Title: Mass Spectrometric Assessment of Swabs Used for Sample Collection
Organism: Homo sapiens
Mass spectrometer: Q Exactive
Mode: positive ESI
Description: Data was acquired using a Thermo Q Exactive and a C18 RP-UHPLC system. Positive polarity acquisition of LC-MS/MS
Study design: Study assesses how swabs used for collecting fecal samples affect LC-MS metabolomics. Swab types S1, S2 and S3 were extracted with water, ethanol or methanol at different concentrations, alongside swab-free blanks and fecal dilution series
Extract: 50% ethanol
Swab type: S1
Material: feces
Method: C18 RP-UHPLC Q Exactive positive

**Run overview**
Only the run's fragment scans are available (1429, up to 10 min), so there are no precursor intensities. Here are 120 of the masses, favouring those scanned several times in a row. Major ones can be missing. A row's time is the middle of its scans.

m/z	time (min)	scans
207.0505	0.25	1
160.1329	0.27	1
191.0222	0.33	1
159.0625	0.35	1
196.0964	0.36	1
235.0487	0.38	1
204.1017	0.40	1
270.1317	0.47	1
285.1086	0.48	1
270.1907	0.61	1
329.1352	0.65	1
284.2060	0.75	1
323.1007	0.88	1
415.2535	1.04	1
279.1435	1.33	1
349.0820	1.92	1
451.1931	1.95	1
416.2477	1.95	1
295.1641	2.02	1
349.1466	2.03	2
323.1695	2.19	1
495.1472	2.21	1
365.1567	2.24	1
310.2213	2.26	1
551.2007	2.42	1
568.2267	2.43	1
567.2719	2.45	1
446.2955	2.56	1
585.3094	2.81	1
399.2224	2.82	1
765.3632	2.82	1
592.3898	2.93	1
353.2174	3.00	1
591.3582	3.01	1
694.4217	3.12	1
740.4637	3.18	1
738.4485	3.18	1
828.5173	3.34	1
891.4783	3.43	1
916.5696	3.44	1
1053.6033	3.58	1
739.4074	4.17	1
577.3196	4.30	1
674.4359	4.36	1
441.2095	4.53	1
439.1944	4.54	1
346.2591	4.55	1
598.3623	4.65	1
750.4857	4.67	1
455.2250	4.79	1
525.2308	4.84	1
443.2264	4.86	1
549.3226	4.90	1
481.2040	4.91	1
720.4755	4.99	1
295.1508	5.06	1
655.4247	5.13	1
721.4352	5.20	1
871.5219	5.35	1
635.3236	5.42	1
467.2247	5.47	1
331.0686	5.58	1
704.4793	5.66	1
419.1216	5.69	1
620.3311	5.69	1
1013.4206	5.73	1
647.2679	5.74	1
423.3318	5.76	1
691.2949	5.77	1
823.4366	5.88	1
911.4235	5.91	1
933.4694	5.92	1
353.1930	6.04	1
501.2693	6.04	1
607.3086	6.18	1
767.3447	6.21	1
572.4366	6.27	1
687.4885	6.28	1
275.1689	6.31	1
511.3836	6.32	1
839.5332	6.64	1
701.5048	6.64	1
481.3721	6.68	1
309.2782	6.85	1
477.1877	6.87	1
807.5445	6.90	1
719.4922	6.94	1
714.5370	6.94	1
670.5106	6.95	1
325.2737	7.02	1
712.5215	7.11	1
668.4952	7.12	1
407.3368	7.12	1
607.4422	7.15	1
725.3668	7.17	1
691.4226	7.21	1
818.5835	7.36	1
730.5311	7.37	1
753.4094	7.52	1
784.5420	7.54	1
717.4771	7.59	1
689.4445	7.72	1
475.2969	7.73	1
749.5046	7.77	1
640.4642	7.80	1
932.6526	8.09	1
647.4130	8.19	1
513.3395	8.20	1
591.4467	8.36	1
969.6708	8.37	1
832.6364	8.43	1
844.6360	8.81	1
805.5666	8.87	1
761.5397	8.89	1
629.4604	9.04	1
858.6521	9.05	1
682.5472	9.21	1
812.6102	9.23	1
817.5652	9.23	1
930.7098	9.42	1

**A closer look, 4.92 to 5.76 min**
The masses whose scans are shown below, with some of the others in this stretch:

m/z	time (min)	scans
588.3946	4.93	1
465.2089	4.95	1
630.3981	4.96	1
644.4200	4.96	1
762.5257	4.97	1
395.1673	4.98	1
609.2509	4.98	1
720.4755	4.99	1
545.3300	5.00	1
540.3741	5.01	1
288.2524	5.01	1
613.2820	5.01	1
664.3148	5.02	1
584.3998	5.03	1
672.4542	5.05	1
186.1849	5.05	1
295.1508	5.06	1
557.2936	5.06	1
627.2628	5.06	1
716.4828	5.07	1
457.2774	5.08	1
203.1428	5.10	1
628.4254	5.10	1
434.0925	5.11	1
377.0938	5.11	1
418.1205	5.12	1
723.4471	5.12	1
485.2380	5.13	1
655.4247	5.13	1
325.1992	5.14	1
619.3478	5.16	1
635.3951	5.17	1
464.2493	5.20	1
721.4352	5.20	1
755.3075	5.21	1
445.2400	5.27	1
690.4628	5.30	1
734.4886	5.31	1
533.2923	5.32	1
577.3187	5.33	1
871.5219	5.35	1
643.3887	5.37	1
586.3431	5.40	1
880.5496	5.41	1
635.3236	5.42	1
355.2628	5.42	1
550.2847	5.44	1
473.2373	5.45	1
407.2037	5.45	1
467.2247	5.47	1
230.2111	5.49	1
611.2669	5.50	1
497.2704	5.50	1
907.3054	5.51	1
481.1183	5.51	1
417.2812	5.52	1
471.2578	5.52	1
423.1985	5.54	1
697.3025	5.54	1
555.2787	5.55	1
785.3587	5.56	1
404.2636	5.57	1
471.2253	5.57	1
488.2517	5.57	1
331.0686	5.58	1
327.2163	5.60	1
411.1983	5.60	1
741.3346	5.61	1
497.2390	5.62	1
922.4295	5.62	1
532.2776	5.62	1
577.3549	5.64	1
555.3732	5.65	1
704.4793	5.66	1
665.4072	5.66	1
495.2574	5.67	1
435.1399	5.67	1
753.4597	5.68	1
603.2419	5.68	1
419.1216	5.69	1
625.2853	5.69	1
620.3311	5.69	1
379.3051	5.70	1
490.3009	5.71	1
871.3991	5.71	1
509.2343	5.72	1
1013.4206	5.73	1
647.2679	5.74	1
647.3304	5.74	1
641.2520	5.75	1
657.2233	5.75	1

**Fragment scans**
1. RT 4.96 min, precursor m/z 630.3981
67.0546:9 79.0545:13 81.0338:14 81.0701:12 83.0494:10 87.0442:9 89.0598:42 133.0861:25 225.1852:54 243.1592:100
Low-mass fragments fit 89.0598 C4H9O2+, 87.0442 C4H7O2+, 83.0494 C5H7O+, 81.0701 C6H9+, 81.0338 C5H5O+, 79.0545 C6H7+, 67.0546 C5H7+. Possible markers: 89.0598 (polyethylene glycol unit). Candidate ion formulas, none certain: C36H56NO8+ 0.34.

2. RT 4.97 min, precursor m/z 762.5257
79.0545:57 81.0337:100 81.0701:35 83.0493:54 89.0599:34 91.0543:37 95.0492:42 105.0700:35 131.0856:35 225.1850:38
Low-mass fragments fit 131.0856 C10H11+, 105.0700 C8H9+, 95.0492 C6H7O+, 91.0543 C7H7+, 89.0599 C4H9O2+, 83.0493 C5H7O+, 81.0701 C6H9+, 81.0337 C5H5O+, 79.0545 C6H7+. Possible markers: 91.0543 (benzyl or tropylium), 89.0599 (polyethylene glycol unit).

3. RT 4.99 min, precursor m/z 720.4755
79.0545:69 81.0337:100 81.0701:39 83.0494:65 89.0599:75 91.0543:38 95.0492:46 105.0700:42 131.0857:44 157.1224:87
Low-mass fragments fit 157.1224 C9H17O2+, 131.0857 C10H11+, 105.0700 C8H9+, 95.0492 C6H7O+, 91.0543 C7H7+, 89.0599 C4H9O2+, 83.0494 C5H7O+, 81.0701 C6H9+, 81.0337 C5H5O+, 79.0545 C6H7+. Possible markers: 91.0543 (benzyl or tropylium), 89.0599 (polyethylene glycol unit).

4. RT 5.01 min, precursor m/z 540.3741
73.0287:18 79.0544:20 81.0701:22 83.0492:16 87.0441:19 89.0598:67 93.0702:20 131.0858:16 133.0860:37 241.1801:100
C26H54NO10+; most likely C26H50O10 as [M+NH4]+. No structure assigned. This scan alone may not settle the call. (p = 0.90).
Peak assignments:
  241.1801 C14H25O3+
  131.0858 C10H11+
  93.0702 C7H9+
  89.0598 C4H9O2+
  87.0441 C4H7O2+
  83.0492 C5H7O+
  81.0701 C6H9+
  79.0544 C6H7+
  73.0287 C3H5O2+

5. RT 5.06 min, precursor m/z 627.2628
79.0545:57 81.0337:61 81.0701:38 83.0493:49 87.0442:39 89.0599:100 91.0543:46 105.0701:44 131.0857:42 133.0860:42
Ion formula probably C28H44NaO14+. Another ion of the same compound would help confirm this. (p = 0.58).
Peak assignments:
  131.0857 C10H11+
  105.0701 C8H9+
  91.0543 C7H7+
  89.0599 C4H9O2+
  87.0442 C4H7O2+
  83.0493 C5H7O+
  81.0701 C6H9+
  81.0337 C5H5O+
  79.0545 C6H7+

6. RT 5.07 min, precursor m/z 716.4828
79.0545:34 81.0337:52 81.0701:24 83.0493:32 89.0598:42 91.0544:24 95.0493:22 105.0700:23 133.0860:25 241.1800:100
Low-mass fragments fit 105.0700 C8H9+, 95.0493 C6H7O+, 91.0544 C7H7+, 89.0598 C4H9O2+, 83.0493 C5H7O+, 81.0701 C6H9+, 81.0337 C5H5O+, 79.0545 C6H7+. Possible markers: 91.0544 (benzyl or tropylium), 89.0598 (polyethylene glycol unit). Candidate ion formulas, none certain: C40H66N3O8+ 0.14; C38H71NO9P+ 0.13.

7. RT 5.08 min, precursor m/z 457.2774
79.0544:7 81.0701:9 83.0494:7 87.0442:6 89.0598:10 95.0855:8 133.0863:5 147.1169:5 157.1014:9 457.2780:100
Low-mass fragments fit 157.1014 C12H13+, 147.1169 C11H15+, 95.0855 C7H11+, 89.0598 C4H9O2+, 87.0442 C4H7O2+, 83.0494 C5H7O+, 81.0701 C6H9+, 79.0544 C6H7+. Possible markers: 89.0598 (polyethylene glycol unit). Candidate ion formulas, none certain: C24H41O8+ 0.25. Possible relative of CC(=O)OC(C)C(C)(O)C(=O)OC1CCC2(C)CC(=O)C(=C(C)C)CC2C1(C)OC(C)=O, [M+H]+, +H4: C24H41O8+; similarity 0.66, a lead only.

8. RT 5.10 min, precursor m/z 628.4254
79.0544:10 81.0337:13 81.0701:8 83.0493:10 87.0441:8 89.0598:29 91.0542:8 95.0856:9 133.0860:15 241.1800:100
C30H62NO12+; most likely C30H58O12 as [M+NH4]+. No structure assigned. (p = 0.79).
Peak assignments:
  241.1800 C14H25O3+
  95.0856 C7H11+
  91.0542 C7H7+
  89.0598 C4H9O2+
  87.0441 C4H7O2+
  83.0493 C5H7O+
  81.0701 C6H9+
  81.0337 C5H5O+
  79.0544 C6H7+

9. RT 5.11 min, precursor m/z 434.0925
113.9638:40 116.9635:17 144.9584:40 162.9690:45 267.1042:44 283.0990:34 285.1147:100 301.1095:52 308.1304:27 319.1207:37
Probably not a sample metabolite as such: iron adduct ion, FeC16H28NO7S+. (p = 0.51)

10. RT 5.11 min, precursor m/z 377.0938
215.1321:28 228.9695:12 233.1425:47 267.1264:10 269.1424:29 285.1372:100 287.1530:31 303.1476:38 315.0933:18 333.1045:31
Probably not a sample metabolite as such: calcium adduct ion, CaC14H25O7S+. (p = 0.50)

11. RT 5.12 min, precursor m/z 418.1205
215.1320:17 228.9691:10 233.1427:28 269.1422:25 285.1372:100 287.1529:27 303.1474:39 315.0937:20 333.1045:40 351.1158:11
Likely metal adduct ion. (p = 0.57)

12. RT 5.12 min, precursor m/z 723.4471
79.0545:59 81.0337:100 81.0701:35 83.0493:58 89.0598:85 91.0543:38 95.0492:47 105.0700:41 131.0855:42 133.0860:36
Candidate ion formulas, none certain: C43H63O9+ 0.58. Top candidate: [M+H]+ of C43H62O9. Under C43H63O9+: peaks explained: 131.0855 C10H11+, 105.0700 C8H9+, 95.0492 C6H7O+, 91.0543 C7H7+, 83.0493 C5H7O+, 81.0701 C6H9+, 81.0337 C5H5O+, 79.0545 C6H7+.

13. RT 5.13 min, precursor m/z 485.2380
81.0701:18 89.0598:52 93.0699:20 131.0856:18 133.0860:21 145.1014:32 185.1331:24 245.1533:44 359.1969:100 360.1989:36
Low-mass fragments fit 145.1014 C11H13+, 131.0856 C10H11+, 93.0699 C7H9+, 89.0598 C4H9O2+, 81.0701 C6H9+. Possible markers: 89.0598 (polyethylene glycol unit).

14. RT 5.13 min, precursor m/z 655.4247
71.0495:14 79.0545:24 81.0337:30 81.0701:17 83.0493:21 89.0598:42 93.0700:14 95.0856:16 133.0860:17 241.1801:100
Ion formula probably C32H63O13+. Another ion of the same compound would help confirm this. (p = 0.75).
Peak assignments:
  241.1801 C14H25O3+
  95.0856 C7H11+
  93.0700 C7H9+
  89.0598 C4H9O2+
  83.0493 C5H7O+
  81.0701 C6H9+
  81.0337 C5H5O+
  79.0545 C6H7+
  71.0495 C4H7O+

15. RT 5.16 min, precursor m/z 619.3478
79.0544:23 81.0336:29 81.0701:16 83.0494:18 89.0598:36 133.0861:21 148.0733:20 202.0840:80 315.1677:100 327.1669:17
[M+Na]+ of C33H48N4O6, probably Stercobilinogen, CCC1C(=O)NC(Cc2[nH]c(Cc3[nH]c(CC4NC(=O)C(C)C4CC)c(C)c3CCC(=O)O)c(CCC(=O)O)c2C)C1C. This scan alone may not settle the call. (p = 0.70).
Peak assignments:
  202.0840 C10H13NNaO2+
  148.0733 C7H11NNaO+
  83.0494 C5H7O+
  81.0701 C6H9+
  81.0336 C5H5O+
  79.0544 C6H7+
Ranked candidates for C33H48N4O6 [M+Na]+:
  0.70 Stercobilinogen, CCC1C(=O)NC(Cc2[nH]c(Cc3[nH]c(CC4NC(=O)C(C)C4CC)c(C)c3CCC(=O)O)c(CCC(=O)O)c2C)C1C
  0.30 none of these

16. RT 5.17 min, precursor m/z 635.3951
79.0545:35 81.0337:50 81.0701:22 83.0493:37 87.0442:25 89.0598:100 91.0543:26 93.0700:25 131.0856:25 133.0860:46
Low-mass fragments fit 131.0856 C10H11+, 93.0700 C7H9+, 91.0543 C7H7+, 89.0598 C4H9O2+, 87.0442 C4H7O2+, 83.0493 C5H7O+, 81.0701 C6H9+, 81.0337 C5H5O+, 79.0545 C6H7+. Possible markers: 91.0543 (benzyl or tropylium), 89.0598 (polyethylene glycol unit).

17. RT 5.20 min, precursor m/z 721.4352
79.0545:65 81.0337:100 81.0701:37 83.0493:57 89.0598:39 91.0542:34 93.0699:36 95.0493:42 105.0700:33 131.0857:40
Low-mass fragments fit 131.0857 C10H11+, 105.0700 C8H9+, 95.0493 C6H7O+, 93.0699 C7H9+, 91.0542 C7H7+, 89.0598 C4H9O2+, 83.0493 C5H7O+, 81.0701 C6H9+, 81.0337 C5H5O+, 79.0545 C6H7+. Possible markers: 91.0542 (benzyl or tropylium), 89.0598 (polyethylene glycol unit). Candidate ion formulas, none certain: C36H65O14+ 0.49.

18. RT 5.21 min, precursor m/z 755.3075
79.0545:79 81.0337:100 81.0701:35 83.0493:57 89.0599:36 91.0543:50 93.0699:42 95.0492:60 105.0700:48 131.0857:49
Ion formula probably C34H52NaO17+. Another ion of the same compound would help confirm this. (p = 0.64).
Peak assignments:
  131.0857 C10H11+
  105.0700 C8H9+
  95.0492 C6H7O+
  93.0699 C7H9+
  91.0543 C7H7+
  89.0599 C4H9O2+
  83.0493 C5H7O+
  81.0701 C6H9+
  81.0337 C5H5O+
  79.0545 C6H7+

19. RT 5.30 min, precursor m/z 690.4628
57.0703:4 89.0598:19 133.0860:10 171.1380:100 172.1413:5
[M+NH4]+ of C32H64O14, probably CCCCCCCC(=O)OCCOCCOCCOCCOCCOCCOCCOCCOCCOCCOCCOCCO. (p = 0.76). Likely class: Fatty Acyls.
Peak assignments:
  171.1380 C10H19O2+
  89.0598 C4H9O2+
Ranked candidates for C32H64O14 [M+NH4]+:
  0.76 CCCCCCCC(=O)OCCOCCOCCOCCOCCOCCOCCOCCOCCOCCOCCOCCO
  0.24 none of these

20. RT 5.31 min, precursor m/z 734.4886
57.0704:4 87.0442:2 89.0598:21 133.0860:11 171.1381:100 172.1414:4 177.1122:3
[M+NH4]+ of C34H68O15, probably CCCCCCCC(=O)OCCOCCOCCOCCOCCOCCOCCOCCOCCOCCOCCOCCOCCO. (p = 0.73). Likely class: Fatty Acyls.
Peak assignments:
  171.1381 C10H19O2+
  89.0598 C4H9O2+
Ranked candidates for C34H68O15 [M+NH4]+:
  0.73 CCCCCCCC(=O)OCCOCCOCCOCCOCCOCCOCCOCCOCCOCCOCCOCCOCCO
  0.04 CCCCC(CC)C(=O)OCCOCCOCCOCCOCCOCCOCCOCCOCCOCCOCCOCCOCCO
  0.23 none of these

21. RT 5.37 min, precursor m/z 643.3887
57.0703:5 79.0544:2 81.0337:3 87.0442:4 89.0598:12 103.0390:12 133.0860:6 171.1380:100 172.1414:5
Tentatively CCCCCCCC(=O)OCCOCCOCCOCCOCCOCCOCCOCCOCCOCCOCC(=O)O or a related isomer (C30H58O14, [M+H]+). (p = 0.51).
Peak assignments:
  171.1380 C10H19O2+
  103.0390 C4H7O3+
  89.0598 C4H9O2+
  87.0442 C4H7O2+
  57.0703 C4H9+
Ranked candidates for C30H58O14 [M+H]+:
  0.31 CCCCCCCC(=O)OCCOCCOCCOCCOCCOCCOCCOCCOCCOCCOCC(=O)O
  0.12 CCCCC(CC)C(=O)OCCOCCOCCOCCOCCOCCOCCOCCOCCOCCOCC(=O)O
  0.57 none of these

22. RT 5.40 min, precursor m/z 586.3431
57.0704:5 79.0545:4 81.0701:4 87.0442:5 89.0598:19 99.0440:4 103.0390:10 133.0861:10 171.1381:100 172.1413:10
Candidate ion formulas, none certain: C26H52NO13+ 0.63. Top candidate: [M+NH4]+ of C26H48O13. Under C26H52NO13+: peaks explained: 171.1381 C10H19O2+, 103.0390 C4H7O3+, 99.0440 C5H7O2+, 89.0598 C4H9O2+, 87.0442 C4H7O2+, 81.0701 C6H9+, 79.0545 C6H7+, 57.0704 C4H9+.

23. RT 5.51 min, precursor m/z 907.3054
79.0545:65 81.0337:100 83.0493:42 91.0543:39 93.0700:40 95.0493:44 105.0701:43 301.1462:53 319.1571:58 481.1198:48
Low-mass fragments fit 105.0701 C8H9+, 95.0493 C6H7O+, 93.0700 C7H9+, 91.0543 C7H7+, 83.0493 C5H7O+, 81.0337 C5H5O+, 79.0545 C6H7+. Possible markers: 91.0543 (benzyl or tropylium).

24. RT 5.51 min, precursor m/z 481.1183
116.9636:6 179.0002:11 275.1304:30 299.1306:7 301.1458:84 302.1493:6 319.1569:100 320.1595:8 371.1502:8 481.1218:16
No annotation.

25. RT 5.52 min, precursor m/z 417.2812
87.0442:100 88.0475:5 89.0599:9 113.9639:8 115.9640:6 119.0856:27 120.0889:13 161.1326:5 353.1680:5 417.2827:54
C20H42NaO7+; most likely C20H42O7 as [M+Na]+. No structure assigned. (p = 0.87). Likely class: Organooxygen compounds. Another ion of the same compound would help confirm this.
Peak assignments:
  417.2827 C20H42NaO7+ precursor
  161.1326 C12H17+
  119.0856 C9H11+
  89.0599 C4H9O2+
  87.0442 C4H7O2+

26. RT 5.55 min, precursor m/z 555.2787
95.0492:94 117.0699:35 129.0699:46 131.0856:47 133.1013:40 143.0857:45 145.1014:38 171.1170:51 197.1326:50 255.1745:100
Ion formula probably C28H43O11+. (p = 0.83).
Peak assignments:
  255.1745 C18H23O+
  197.1326 C15H17+
  171.1170 C13H15+
  145.1014 C11H13+
  143.0857 C11H11+
  131.0856 C10H11+
  129.0699 C10H9+
  117.0699 C9H9+
  95.0492 C6H7O+

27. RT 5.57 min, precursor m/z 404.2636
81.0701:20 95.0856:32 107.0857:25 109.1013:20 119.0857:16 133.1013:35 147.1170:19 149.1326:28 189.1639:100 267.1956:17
C20H38NO7+; most likely C20H34O7 as [M+NH4]+. No structure assigned. (p = 0.99).
Peak assignments:
  267.1956 C16H27O3+
  189.1639 C14H21+
  149.1326 C11H17+
  147.1170 C11H15+
  119.0857 C9H11+
  109.1013 C8H13+
  107.0857 C8H11+
  95.0856 C7H11+
  81.0701 C6H9+

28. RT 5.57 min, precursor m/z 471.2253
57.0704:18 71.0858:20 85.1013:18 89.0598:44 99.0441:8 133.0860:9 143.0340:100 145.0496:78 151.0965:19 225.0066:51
The ion is C20H39O10S+. (p = 0.97). Likely class: Fatty Acyls.
Peak assignments:
  225.0066 C6H9O7S+
  151.0965 C6H15O4+
  145.0496 C6H9O4+
  143.0340 C6H7O4+
  99.0441 C5H7O2+
  89.0598 C4H9O2+
  85.1013 C6H13+
  71.0858 C5H11+
  57.0704 C4H9+

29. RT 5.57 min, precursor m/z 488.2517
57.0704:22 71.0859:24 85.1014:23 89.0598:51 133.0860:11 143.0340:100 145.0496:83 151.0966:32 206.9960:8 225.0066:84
C20H42NO10S+; most likely C20H38O10S as [M+NH4]+. No structure assigned. (p = 0.99). Likely class: Fatty Acyls.
Peak assignments:
  225.0066 C6H9O7S+
  206.9960 C6H7O6S+
  151.0966 C6H15O4+
  145.0496 C6H9O4+
  143.0340 C6H7O4+
  89.0598 C4H9O2+
  85.1014 C6H13+
  71.0859 C5H11+
  57.0704 C4H9+
Ranked candidates for C20H38O10S [M+NH4]+:
  0.08 CCCCCCCCCCOCCOCCOCCOC(=O)CC(C(=O)O)S(=O)(=O)O (in silico)
  0.06 CCCCCCCCCCOCCOCCOCCOC(=O)C(CC(=O)O)S(=O)(=O)O (in silico)
  0.86 none of these

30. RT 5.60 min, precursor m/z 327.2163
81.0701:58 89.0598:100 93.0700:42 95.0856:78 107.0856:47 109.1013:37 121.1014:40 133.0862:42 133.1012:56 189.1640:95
C18H31O5+; most likely C18H30O5 as [M+H]+. No structure assigned. (p = 0.96). Likely class: Prenol lipids.
Peak assignments:
  189.1640 C14H21+
  121.1014 C9H13+
  109.1013 C8H13+
  107.0856 C8H11+
  95.0856 C7H11+
  93.0700 C7H9+
  81.0701 C6H9+

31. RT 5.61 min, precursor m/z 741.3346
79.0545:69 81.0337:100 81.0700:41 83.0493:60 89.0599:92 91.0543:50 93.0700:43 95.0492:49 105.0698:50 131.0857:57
Low-mass fragments fit 131.0857 C10H11+, 105.0698 C8H9+, 95.0492 C6H7O+, 93.0700 C7H9+, 91.0543 C7H7+, 89.0599 C4H9O2+, 83.0493 C5H7O+, 81.0700 C6H9+, 81.0337 C5H5O+, 79.0545 C6H7+. Possible markers: 91.0543 (benzyl or tropylium), 89.0599 (polyethylene glycol unit). Candidate ion formulas, none certain: C36H53O16+ 0.24.

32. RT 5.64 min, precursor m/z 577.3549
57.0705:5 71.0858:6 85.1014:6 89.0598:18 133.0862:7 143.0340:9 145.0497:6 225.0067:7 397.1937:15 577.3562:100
[M+Na]+ of C27H54O11; best candidate, uncertain: CCCCCCCCC(=O)OCCOCCOCCOCCOCCOCCOCCOCCOCCO. Another ion of the same compound would help confirm this. (p = 0.50).
Peak assignments:
  577.3562 C27H54NaO11+ precursor
  145.0497 C6H9O4+
  143.0340 C6H7O4+
  89.0598 C4H9O2+
  85.1014 C6H13+
  71.0858 C5H11+
  57.0705 C4H9+

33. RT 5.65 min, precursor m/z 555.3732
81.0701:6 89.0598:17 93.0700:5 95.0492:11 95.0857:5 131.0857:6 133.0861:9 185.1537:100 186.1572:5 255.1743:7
Appears at about the same time as scan 32, and the two masses fit one molecule, C27H54O11, as [M+Na]+ there and [M+H]+ here. So this ion is probably C27H55O11+.
Peak assignments:
  255.1743 C18H23O+
  185.1537 C11H21O2+
  131.0857 C10H11+
  95.0857 C7H11+
  95.0492 C6H7O+
  93.0700 C7H9+
  89.0598 C4H9O2+
  81.0701 C6H9+
Ranked candidates for C27H54O11 [M+H]+:
  0.29 CCCCCCCCC(=O)OCCOCCOCCOCCOCCOCCOCCOCCOCCO
  0.71 none of these

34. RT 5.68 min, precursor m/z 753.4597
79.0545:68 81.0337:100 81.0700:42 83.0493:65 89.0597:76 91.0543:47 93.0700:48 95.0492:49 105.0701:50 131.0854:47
Low-mass fragments fit 131.0854 C10H11+, 105.0701 C8H9+, 95.0492 C6H7O+, 93.0700 C7H9+, 91.0543 C7H7+, 89.0597 C4H9O2+, 83.0493 C5H7O+, 81.0700 C6H9+, 81.0337 C5H5O+, 79.0545 C6H7+. Possible markers: 91.0543 (benzyl or tropylium), 89.0597 (polyethylene glycol unit). Candidate ion formulas, none certain: C44H65O10+ 0.09.

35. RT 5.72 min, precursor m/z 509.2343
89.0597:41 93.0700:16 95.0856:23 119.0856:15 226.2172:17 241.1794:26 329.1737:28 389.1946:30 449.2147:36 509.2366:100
C24H38NaO10+; most likely C24H38O10 as [M+Na]+. No structure assigned. (p = 0.88).
Peak assignments:
  509.2366 C24H38NaO10+ precursor
  449.2147 C22H34NaO8+ (loss of C2H4O2)
  329.1737 C18H26NaO4+
  241.1794 C14H25O3+
  119.0856 C9H11+
  95.0856 C7H11+
  93.0700 C7H9+
  89.0597 C4H9O2+

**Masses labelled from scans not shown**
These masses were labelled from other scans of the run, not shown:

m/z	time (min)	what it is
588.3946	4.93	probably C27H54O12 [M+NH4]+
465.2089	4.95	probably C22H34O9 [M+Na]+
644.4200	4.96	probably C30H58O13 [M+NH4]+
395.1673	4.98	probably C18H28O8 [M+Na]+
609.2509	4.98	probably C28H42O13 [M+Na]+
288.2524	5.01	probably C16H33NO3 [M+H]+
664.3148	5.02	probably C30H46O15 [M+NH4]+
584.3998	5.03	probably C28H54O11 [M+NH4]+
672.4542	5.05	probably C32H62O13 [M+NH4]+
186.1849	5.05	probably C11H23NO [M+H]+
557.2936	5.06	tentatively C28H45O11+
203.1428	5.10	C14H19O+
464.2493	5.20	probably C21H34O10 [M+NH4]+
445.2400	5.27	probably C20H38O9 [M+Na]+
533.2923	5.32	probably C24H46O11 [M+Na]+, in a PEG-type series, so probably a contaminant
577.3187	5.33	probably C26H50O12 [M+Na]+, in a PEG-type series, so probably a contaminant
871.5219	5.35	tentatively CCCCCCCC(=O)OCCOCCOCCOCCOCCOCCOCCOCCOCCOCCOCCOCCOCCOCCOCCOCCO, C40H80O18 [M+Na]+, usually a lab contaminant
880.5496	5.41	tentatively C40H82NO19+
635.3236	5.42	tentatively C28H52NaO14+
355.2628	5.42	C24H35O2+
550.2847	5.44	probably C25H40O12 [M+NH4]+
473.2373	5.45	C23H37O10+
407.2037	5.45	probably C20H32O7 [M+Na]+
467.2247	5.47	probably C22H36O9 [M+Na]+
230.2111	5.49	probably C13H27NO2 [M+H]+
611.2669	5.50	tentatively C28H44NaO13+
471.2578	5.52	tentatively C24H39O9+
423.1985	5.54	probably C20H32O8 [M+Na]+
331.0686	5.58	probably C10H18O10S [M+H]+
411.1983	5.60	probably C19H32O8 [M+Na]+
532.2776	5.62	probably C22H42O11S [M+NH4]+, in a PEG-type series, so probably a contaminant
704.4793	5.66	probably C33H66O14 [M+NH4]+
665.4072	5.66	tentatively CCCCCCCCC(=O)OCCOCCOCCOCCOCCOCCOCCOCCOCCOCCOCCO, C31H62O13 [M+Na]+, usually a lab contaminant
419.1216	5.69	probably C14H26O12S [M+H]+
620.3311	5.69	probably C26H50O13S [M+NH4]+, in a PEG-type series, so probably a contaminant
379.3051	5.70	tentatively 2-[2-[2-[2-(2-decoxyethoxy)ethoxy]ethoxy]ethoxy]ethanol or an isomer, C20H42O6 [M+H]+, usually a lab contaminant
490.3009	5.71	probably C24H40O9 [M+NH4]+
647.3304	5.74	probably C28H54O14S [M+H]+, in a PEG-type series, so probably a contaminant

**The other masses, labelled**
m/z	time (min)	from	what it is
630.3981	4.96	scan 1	not assigned
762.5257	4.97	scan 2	not assigned
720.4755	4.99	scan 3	not assigned
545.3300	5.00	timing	probably [M+Na]+ of the molecule that gives 540.3741 (C26H50O10)
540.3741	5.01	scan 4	probably C26H50O10 [M+NH4]+
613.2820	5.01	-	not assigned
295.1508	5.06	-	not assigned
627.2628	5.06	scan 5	tentatively C28H44NaO14+
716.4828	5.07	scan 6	not assigned
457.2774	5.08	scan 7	not assigned
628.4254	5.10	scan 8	probably C30H58O12 [M+NH4]+
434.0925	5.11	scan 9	probably an iron adduct ion
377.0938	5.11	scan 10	probably a calcium adduct ion
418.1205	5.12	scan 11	probably a metal adduct ion
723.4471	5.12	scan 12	not assigned
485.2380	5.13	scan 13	not assigned
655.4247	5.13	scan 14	tentatively C32H63O13+
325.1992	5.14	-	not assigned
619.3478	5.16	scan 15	likely Stercobilinogen, C33H48N4O6 [M+Na]+
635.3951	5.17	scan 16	not assigned
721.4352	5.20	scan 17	not assigned
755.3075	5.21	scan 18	tentatively C34H52NaO17+
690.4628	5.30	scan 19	likely CCCCCCCC(=O)OCCOCCOCCOCCOCCOCCOCCOCCOCCOCCOCCOCCO, C32H64O14 [M+NH4]+, usually a lab contaminant
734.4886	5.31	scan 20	likely CCCCCCCC(=O)OCCOCCOCCOCCOCCOCCOCCOCCOCCOCCOCCOCCOCCO, C34H68O15 [M+NH4]+, usually a lab contaminant
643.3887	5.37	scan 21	tentatively CCCCCCCC(=O)OCCOCCOCCOCCOCCOCCOCCOCCOCCOCCOCC(=O)O or an isomer, C30H58O14 [M+H]+, usually a lab contaminant
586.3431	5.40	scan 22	not assigned
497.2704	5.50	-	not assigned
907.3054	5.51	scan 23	not assigned
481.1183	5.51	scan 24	not assigned
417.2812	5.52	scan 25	probably C20H42O7 [M+Na]+
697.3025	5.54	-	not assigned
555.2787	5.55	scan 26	tentatively C28H43O11+
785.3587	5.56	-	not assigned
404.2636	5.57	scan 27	probably C20H34O7 [M+NH4]+
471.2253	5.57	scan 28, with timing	probably [M+H]+ of the molecule that gives 488.2517 (C20H38O10S), in a PEG-type series, so probably a contaminant
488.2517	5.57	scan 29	probably C20H38O10S [M+NH4]+, in a PEG-type series, so probably a contaminant
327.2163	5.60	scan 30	probably C18H30O5 [M+H]+
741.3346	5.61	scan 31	not assigned
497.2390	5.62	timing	probably [M+H-H2O]+ of the molecule that gives 532.2776 (C22H42O11S), in a PEG-type series, so probably a contaminant
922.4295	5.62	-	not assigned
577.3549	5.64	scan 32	tentatively CCCCCCCCC(=O)OCCOCCOCCOCCOCCOCCOCCOCCOCCO, C27H54O11 [M+Na]+, usually a lab contaminant
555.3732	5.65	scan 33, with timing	probably [M+H]+ of the molecule that gives 577.3549 (tentatively CCCCCCCCC(=O)OCCOCCOCCOCCOCCOCCOCCOCCOCCO), usually a lab contaminant
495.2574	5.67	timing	probably [M+Na]+ of the molecule that gives 490.3009 (C24H40O9)
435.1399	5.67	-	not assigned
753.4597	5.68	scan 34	not assigned
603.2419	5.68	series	likely an ethoxylated polymer, one of a series with steps of C2H4O
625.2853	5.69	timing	probably [M+Na]+ of the molecule that gives 620.3311 (C26H50O13S), in a PEG-type series, so probably a contaminant
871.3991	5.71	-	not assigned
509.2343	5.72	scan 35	probably C24H38O10 [M+Na]+
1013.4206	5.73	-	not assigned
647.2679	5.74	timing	probably [M+2Na-H]+ of the molecule that gives 620.3311 (C26H50O13S), in a PEG-type series, so probably a contaminant
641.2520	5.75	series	likely an ethoxylated polymer, one of a series with steps of C2H4O
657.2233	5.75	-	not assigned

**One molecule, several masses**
- At 5.01 min, 2 masses probably come from one molecule, C26H50O10: 540.3741 [M+NH4]+ and 545.3300 [M+Na]+.
- At 5.57 min, 2 masses probably come from one molecule, C20H38O10S, in a PEG-type series, so probably a contaminant: 488.2517 [M+NH4]+ and 471.2253 [M+H]+.
- At 5.62 min, 2 masses probably come from one molecule, C22H42O11S, in a PEG-type series, so probably a contaminant: 532.2776 [M+NH4]+ and 497.2390 [M+H-H2O]+.
- At 5.64 min, 2 masses probably come from one molecule, tentatively CCCCCCCCC(=O)OCCOCCOCCOCCOCCOCCOCCOCCOCCO (C27H54O11), usually a lab contaminant: 577.3549 [M+Na]+ and 555.3732 [M+H]+.
- At 5.69 min, 3 masses probably come from one molecule, C26H50O13S, in a PEG-type series, so probably a contaminant: 620.3311 [M+NH4]+, 625.2853 [M+Na]+ and 647.2679 [M+2Na-H]+.
- At 5.71 min, 2 masses probably come from one molecule, C24H40O9: 490.3009 [M+NH4]+ and 495.2574 [M+Na]+.